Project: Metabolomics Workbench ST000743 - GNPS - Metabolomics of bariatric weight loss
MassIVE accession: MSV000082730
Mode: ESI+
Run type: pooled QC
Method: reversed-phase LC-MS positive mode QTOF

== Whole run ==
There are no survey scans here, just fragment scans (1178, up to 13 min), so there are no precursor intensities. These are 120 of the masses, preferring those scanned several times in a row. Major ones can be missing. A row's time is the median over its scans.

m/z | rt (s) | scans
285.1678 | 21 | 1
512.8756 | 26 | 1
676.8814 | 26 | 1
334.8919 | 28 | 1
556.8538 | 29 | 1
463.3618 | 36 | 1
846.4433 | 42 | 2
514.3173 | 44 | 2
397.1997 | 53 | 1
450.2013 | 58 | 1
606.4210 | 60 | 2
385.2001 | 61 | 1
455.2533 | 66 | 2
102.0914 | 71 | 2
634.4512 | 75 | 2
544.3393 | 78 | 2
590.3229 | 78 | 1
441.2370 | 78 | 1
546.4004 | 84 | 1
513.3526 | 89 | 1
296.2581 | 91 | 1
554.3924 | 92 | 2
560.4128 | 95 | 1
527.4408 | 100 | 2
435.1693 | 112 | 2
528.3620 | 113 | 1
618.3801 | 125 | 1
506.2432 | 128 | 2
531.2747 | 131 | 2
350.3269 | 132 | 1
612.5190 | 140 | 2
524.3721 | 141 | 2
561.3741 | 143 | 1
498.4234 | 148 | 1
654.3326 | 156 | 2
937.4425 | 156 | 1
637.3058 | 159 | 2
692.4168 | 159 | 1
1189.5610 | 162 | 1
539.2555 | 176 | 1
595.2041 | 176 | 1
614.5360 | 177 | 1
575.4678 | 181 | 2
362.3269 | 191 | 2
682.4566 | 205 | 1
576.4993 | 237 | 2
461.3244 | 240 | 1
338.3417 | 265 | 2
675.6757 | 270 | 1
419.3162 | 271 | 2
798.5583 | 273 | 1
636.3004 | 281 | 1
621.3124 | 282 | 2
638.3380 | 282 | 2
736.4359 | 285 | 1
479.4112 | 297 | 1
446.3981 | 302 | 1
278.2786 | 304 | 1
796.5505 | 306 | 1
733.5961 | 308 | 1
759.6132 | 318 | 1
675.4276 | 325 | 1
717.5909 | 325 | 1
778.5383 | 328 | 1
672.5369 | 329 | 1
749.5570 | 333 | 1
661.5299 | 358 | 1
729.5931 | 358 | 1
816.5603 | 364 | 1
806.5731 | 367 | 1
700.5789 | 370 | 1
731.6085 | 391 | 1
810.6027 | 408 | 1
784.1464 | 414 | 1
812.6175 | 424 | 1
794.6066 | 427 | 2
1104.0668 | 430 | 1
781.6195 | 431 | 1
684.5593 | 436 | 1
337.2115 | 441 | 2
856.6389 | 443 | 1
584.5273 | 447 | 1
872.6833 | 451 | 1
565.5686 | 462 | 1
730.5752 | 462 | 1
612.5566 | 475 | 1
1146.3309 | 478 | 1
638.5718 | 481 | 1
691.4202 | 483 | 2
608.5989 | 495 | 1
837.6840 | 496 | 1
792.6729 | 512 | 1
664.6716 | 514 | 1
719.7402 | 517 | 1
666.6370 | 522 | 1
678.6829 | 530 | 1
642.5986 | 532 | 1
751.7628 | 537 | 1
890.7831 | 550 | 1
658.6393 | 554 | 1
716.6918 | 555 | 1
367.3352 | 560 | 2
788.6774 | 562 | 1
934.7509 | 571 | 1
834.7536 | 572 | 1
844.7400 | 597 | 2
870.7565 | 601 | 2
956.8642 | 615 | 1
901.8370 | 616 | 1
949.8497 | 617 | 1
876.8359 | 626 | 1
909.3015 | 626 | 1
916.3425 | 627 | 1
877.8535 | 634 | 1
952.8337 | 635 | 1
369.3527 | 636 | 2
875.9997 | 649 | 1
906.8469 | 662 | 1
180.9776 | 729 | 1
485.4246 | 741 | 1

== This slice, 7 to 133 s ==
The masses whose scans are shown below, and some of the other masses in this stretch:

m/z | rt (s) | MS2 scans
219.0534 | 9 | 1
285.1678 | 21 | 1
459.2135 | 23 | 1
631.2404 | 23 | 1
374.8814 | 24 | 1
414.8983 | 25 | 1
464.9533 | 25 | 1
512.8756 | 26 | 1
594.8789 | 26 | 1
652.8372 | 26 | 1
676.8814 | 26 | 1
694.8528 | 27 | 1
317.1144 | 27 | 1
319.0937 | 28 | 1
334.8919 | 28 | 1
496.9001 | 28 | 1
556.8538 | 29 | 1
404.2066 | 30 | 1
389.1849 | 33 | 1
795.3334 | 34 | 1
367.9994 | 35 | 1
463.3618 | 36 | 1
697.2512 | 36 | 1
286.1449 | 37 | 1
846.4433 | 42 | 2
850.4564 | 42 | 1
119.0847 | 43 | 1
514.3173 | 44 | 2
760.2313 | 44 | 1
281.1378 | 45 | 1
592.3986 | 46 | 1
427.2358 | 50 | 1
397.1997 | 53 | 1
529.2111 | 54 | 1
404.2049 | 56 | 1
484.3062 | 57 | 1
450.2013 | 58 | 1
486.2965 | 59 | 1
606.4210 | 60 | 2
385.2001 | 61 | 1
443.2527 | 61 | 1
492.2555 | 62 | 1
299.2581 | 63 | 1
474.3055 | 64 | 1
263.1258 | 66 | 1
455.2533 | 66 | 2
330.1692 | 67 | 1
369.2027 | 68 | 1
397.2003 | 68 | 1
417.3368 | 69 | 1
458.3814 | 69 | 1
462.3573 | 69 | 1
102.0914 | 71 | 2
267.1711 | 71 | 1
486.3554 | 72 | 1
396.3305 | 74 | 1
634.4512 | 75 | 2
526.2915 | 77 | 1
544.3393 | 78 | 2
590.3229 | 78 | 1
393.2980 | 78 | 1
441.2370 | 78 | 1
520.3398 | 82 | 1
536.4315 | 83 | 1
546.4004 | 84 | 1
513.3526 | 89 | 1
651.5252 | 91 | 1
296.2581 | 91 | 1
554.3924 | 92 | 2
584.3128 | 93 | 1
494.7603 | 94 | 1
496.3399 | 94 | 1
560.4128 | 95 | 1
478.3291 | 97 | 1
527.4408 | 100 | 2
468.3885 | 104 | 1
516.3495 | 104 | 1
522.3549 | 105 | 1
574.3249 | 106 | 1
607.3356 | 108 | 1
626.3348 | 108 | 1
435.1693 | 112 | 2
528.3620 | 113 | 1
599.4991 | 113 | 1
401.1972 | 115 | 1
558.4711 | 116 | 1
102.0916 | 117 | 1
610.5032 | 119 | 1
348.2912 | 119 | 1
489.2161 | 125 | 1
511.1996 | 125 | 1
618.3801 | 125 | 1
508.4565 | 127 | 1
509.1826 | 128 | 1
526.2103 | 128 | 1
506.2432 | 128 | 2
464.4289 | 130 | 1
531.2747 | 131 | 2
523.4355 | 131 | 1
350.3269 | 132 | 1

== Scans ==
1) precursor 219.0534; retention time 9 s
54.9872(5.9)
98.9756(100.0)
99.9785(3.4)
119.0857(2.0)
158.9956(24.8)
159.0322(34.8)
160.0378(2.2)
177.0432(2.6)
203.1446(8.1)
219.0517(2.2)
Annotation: Reads as metal adduct ion.

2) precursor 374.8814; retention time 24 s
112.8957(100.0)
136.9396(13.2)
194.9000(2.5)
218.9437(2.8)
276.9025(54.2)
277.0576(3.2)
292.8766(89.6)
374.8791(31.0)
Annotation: Reads as inorganic or metal-containing ion.

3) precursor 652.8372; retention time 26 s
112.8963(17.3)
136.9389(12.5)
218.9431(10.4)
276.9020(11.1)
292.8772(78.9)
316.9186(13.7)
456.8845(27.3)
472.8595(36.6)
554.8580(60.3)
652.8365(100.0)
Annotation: Reads as inorganic or metal-containing ion.

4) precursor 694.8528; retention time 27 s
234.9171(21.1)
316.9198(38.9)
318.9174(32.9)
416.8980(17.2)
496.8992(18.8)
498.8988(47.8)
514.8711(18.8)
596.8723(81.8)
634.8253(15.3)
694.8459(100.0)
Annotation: Reads as inorganic or metal-containing ion.

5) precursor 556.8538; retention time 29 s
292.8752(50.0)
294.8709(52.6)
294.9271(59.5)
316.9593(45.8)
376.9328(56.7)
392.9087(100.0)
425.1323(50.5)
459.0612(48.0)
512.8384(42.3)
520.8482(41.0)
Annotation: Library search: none. No confident formula.

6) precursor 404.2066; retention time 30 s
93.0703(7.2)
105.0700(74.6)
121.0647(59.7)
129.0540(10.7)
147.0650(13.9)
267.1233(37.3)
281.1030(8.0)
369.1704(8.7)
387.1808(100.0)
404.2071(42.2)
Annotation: C22H30NO6+; most likely C22H26O6 as [M+NH4]+. No structure assigned.
Ranked candidates for C22H26O6 [M+NH4]+: Cc1ccc(C2OC3COC(c4ccc(C)cc4)OC3C(C(O)CO)O2)cc1 47%; Cc1cccc(C2OC3COC(c4cccc(C)c4)OC3C(C(O)CO)O2)c1 6%; Cc1ccccc1C1OC2COC(c3ccccc3C)OC2C(C(O)CO)O1 5%; Cc1ccc(C2OCC(C3OC(c4ccc(C)cc4)OC3C(O)CO)O2)cc1 4%; not listed 38%

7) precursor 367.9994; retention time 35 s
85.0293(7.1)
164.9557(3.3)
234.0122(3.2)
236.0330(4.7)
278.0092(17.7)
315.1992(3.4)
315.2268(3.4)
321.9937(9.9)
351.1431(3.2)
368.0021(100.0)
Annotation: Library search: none. No confident formula. Neutral losses: CH2O2 to 321.9937. Small ions: 85.0293 C4H5O2+.

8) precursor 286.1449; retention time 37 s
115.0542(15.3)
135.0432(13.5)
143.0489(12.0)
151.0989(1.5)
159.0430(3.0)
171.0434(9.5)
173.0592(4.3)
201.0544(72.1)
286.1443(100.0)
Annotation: Losses: C5H11N (piperidine) to 201.0544. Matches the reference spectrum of Piperine. Formula C17H19NO3, ion [M+H]+, structure O=C(C=CC=Cc1ccc2c(c1)OCO2)N1CCCCC1.

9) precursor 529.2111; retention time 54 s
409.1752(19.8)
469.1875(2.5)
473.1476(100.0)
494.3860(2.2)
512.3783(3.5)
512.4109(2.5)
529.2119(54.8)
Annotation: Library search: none. Candidate ion formulas, none certain: C32H30N2NaO4+, score 0.60. If right, neutral C32H30N2O4, [M+Na]+. Neutral losses: C4H8 to 473.1476.

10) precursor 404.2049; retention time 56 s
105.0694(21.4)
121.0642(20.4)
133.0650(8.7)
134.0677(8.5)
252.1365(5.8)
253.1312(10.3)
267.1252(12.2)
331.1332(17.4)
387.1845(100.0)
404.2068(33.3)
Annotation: Tentative composition C22H30NO6+. Some main peaks are unassigned, so the spectrum may be mixed.

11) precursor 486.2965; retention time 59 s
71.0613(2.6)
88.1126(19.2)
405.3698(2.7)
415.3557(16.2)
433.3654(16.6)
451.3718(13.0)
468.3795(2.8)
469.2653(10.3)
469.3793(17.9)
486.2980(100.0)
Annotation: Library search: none. No confident formula. Small ions: 88.1126 C5H14N+, 71.0613 C3H7N2+.

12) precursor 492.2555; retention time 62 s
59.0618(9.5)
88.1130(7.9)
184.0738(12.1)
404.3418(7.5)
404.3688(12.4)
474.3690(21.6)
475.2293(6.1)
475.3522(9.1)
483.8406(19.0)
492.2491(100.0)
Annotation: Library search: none. No confident formula. Neutral losses: NH3 to 475.2293. Small ions: 88.1130 C5H14N+.

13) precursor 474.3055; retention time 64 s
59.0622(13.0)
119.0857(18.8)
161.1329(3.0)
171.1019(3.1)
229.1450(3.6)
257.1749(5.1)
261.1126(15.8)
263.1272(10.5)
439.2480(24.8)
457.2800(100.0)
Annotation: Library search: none. No confident formula. Neutral losses: NH3 to 457.2800. Small ions: 119.0857 C9H11+.

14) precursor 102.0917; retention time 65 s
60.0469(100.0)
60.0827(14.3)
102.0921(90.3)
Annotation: Tentative composition C5H12NO+.

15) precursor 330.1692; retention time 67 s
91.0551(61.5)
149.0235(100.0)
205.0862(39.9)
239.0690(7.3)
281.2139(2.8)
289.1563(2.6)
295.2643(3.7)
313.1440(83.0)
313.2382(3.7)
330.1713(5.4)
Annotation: Fragment formulas: 313.1440 C19H21O4+, 149.0235 C8H5O3+. [M+NH4]+ of C19H20O4: Benzyl butyl phthalate, CCCCOC(=O)c1ccccc1C(=O)OCc1ccccc1, or an isomer much like it. Likely class: Benzene and substituted derivatives.

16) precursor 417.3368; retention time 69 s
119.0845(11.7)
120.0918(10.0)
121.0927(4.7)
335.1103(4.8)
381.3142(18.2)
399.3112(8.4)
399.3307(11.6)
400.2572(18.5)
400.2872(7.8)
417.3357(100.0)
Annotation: Assigned ions: 381.3142 C27H41O+, 119.0845 C9H11+. Composition C27H45O3+; not identified further.

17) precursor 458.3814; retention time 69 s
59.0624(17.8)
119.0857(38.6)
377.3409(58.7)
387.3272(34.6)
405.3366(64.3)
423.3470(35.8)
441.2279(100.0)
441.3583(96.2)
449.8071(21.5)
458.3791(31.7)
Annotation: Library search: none. No confident formula. Small ions: 119.0857 C9H11+.

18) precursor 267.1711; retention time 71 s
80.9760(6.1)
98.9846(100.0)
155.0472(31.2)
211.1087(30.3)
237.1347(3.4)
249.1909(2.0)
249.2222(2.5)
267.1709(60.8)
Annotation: Fragments: 155.0472 C4H12O4P+, 98.9846 H4O4P+. Tributyl phosphate, CCCCOP(=O)(OCCCC)OCCCC; C12H27O4P, [M+H]+. No standard was run. Likely class: Organic phosphoric acids and derivatives.
Ranked candidates for C12H27O4P [M+H]+: Tributyl phosphate, CCCCOP(=O)(OCCCC)OCCCC 92%; not listed 8%

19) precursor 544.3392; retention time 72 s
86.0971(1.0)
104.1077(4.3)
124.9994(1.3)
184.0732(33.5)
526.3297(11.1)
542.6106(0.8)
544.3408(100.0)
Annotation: Lipid: LPC 20:4 (C28H50NO7P, [M+H]+).

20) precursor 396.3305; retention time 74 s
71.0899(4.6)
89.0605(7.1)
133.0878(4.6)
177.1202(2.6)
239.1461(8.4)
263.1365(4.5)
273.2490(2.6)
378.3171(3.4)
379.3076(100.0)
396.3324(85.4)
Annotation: Tentative composition C20H46NO6+. A better scan would help confirm this.
Ranked candidates for C20H42O6 [M+NH4]+: 2-[2-[2-[2-(2-decoxyethoxy)ethoxy]ethoxy]ethoxy]ethanol, CCCCCCCCCCOCCOCCOCCOCCOCCO 16%; CC(C)CCCCCCCOCCOCCOCCOCCOCCO 5%; not listed 79%

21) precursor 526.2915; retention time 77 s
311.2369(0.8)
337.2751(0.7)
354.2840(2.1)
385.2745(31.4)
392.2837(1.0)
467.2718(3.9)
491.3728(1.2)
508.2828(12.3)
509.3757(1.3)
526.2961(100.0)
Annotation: LPE 22:6, C27H44NO7P, [M+H]+; lysophosphatidylethanolamine by its class-specific fragments.

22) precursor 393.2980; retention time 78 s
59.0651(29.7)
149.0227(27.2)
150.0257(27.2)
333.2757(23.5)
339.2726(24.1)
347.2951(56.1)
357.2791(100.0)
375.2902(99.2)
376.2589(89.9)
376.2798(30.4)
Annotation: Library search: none. Candidate ion formulas, none certain: C24H41O4+, score 0.73. Neutral losses: C2H4O2 to 333.2757.

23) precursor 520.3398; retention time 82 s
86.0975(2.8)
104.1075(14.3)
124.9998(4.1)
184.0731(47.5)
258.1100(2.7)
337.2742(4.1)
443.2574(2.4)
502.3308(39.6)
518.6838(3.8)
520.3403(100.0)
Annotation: Fragments: 502.3308 C26H49NO6P+, 184.0731 C5H15NO4P+, 104.1075 C5H14NO+. Lipid: LPC 18:2 (C26H50NO7P, [M+H]+). The chain is known only by its carbons and double bonds.

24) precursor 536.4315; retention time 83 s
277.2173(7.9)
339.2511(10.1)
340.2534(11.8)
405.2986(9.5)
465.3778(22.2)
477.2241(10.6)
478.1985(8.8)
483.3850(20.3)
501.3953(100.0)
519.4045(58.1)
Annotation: Peaks explained: 519.4045 C32H55O5+, 501.3953 C32H53O4+. C32H58NO5+; most likely C32H54O5 as [M+NH4]+. No structure assigned.

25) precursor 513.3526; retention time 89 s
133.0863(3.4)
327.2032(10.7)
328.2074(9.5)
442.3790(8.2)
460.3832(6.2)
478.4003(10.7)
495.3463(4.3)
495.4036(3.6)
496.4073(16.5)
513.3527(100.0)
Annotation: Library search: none. No confident formula. Small ions: 133.0863 C6H13O3+. Commonly read as 133.0863 (polyethylene glycol unit), though other structures fit.

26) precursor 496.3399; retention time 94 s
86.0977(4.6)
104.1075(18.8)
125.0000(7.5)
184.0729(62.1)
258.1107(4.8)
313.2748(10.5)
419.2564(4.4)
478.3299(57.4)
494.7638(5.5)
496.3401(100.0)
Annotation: Lipid: LPC 16:0 (C24H50NO7P, [M+H]+). Branching and the place of the chain on the backbone are not determined.

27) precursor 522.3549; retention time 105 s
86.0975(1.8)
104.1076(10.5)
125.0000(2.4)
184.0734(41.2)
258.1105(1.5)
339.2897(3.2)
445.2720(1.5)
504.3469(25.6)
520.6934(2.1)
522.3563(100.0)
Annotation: Fragments: 504.3469 C26H51NO6P+, 339.2897 C21H39O3+, 184.0734 C5H15NO4P+, 125.0000 C2H6O4P+, 104.1076 C5H14NO+, 86.0975 C5H12N+. [M+H]+ of LPC 18:1, C26H52NO7P (rule-based lipid annotation).

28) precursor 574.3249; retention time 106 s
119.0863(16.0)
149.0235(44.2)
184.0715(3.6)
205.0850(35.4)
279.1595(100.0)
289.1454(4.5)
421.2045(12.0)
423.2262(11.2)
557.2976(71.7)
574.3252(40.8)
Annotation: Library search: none. No confident formula. Neutral losses: NH3 to 557.2976. Small ions: 119.0863 C9H11+.

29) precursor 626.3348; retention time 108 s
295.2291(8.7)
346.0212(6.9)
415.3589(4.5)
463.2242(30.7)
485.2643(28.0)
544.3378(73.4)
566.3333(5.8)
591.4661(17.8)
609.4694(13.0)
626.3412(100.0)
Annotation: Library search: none. Candidate ion formulas, none certain: C35H48NO9+, score 0.17.

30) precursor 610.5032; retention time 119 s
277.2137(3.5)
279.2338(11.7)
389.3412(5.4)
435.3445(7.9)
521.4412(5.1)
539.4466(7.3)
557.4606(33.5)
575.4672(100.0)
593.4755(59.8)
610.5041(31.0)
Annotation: Peaks explained: 593.4755 C36H65O6+, 575.4672 C36H63O5+, 435.3445 C27H47O4+, 279.2338 C18H31O2+. C36H68NO6+; most likely C36H64O6 as [M+NH4]+. No structure assigned.

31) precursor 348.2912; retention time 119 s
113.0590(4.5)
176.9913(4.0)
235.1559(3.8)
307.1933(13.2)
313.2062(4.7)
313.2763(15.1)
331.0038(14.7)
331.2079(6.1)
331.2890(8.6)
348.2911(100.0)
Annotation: Tentative composition C22H38NO2+.

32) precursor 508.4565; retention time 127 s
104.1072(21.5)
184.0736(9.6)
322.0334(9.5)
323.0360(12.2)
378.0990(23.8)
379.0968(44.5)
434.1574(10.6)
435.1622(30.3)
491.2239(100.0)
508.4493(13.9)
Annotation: Tentative composition C28H62NO6+. The call may need more than this one scan.

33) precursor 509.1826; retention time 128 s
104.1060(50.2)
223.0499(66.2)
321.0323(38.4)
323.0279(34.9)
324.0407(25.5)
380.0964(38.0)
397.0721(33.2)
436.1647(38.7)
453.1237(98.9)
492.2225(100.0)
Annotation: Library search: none. No confident formula. Small ions: 104.1060 C5H14NO+. Commonly read as 104.1060 (choline), though other structures fit.

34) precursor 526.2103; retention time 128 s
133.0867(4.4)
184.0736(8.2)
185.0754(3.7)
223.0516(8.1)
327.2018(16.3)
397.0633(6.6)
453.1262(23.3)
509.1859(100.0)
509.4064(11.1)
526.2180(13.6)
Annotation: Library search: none. No confident formula.

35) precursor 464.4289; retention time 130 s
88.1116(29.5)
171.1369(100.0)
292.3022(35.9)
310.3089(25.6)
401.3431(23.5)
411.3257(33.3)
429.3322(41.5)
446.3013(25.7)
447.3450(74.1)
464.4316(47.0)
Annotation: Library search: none. No confident formula. Small ions: 88.1116 C5H14N+.

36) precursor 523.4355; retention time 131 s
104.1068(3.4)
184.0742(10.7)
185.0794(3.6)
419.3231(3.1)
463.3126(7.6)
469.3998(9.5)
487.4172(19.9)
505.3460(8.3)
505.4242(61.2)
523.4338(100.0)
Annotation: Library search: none. No confident formula. Neutral losses: H2O to 505.4242. Small ions: 104.1068 C5H14NO+.

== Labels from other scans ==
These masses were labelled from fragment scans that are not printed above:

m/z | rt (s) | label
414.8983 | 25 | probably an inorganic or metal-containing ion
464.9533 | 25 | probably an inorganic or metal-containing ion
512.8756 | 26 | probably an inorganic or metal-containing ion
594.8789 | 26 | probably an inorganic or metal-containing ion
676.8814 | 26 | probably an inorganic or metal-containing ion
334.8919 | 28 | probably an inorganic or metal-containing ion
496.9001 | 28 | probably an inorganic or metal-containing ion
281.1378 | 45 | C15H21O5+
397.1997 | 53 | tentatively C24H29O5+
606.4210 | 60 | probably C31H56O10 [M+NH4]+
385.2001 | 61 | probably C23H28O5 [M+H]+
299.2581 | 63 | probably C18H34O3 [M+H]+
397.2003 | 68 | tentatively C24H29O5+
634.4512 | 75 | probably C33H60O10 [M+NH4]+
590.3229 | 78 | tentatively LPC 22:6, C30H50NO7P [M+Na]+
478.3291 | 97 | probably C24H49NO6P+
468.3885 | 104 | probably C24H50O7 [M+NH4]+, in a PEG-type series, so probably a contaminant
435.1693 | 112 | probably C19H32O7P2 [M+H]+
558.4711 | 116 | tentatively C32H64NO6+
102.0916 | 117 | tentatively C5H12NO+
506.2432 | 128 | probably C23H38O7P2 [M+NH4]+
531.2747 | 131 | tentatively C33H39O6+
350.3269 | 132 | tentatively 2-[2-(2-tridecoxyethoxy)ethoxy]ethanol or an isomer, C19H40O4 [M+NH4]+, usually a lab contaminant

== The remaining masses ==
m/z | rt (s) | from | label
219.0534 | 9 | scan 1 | probably a metal adduct ion
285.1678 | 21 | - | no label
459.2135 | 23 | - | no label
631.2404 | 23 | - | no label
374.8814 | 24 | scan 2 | probably an inorganic or metal-containing ion
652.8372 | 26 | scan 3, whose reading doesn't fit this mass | no label
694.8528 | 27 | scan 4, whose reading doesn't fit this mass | no label
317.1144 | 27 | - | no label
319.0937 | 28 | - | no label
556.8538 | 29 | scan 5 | no label
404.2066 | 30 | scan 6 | probably C22H26O6 [M+NH4]+
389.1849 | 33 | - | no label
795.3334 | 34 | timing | probably [2M+Na]+ of the molecule that gives 404.2066 (C22H26O6)
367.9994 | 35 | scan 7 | no label
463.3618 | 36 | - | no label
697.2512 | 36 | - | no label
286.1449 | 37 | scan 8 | putatively Piperine, C17H19NO3 [M+H]+
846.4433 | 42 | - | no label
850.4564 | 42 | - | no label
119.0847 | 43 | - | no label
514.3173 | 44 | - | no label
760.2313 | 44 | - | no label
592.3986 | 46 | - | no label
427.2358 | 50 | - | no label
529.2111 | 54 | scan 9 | no label
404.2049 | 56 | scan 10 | tentatively C22H30NO6+ (the spectrum may be mixed)
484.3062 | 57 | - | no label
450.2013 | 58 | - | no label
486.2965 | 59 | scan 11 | no label
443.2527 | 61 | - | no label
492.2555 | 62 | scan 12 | no label
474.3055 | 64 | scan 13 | no label
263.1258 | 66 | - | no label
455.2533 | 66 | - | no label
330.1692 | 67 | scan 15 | Benzyl butyl phthalate or an isomer, C19H20O4 [M+NH4]+, usually a lab contaminant
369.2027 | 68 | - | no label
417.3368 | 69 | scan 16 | probably C27H45O3+
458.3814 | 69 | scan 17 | no label
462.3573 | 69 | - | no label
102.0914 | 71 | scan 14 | tentatively C5H12NO+
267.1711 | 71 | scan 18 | Tributyl phosphate, C12H27O4P [M+H]+, usually a lab contaminant
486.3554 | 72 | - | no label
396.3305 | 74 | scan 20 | tentatively C20H46NO6+
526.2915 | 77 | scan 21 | LPE 22:6, C27H44NO7P [M+H]+
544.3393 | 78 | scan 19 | LPC 20:4, C28H50NO7P [M+H]+
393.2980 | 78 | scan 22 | no label
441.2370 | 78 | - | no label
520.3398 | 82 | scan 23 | LPC 18:2, C26H50NO7P [M+H]+
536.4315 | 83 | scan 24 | probably C32H54O5 [M+NH4]+
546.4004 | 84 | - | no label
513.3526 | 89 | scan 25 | no label
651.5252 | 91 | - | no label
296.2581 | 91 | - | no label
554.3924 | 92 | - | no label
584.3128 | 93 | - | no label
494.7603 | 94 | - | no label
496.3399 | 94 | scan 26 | LPC 16:0, C24H50NO7P [M+H]+
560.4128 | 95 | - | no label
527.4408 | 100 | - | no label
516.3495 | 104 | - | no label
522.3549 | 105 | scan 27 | LPC 18:1, C26H52NO7P [M+H]+
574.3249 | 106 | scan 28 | no label
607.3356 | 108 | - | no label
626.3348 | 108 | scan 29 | no label
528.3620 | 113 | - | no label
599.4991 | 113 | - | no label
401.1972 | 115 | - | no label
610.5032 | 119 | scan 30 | probably C36H64O6 [M+NH4]+
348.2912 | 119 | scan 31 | tentatively C22H38NO2+
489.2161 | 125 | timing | probably [M+H]+ of the molecule that gives 506.2432 (C23H38O7P2)
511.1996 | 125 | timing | probably [M+Na]+ of the molecule that gives 506.2432 (C23H38O7P2)
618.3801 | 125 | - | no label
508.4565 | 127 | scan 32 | tentatively C28H62NO6+
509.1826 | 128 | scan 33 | no label
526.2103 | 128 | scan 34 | no label
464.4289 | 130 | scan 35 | no label
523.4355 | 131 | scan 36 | no label

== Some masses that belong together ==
- At 30 s, 2 masses probably come from one molecule, C22H26O6: 404.2066 [M+NH4]+ and 795.3334 [2M+Na]+.
- At 128 s, 3 masses probably come from one molecule, C23H38O7P2: 506.2432 [M+NH4]+, 489.2161 [M+H]+ and 511.1996 [M+Na]+.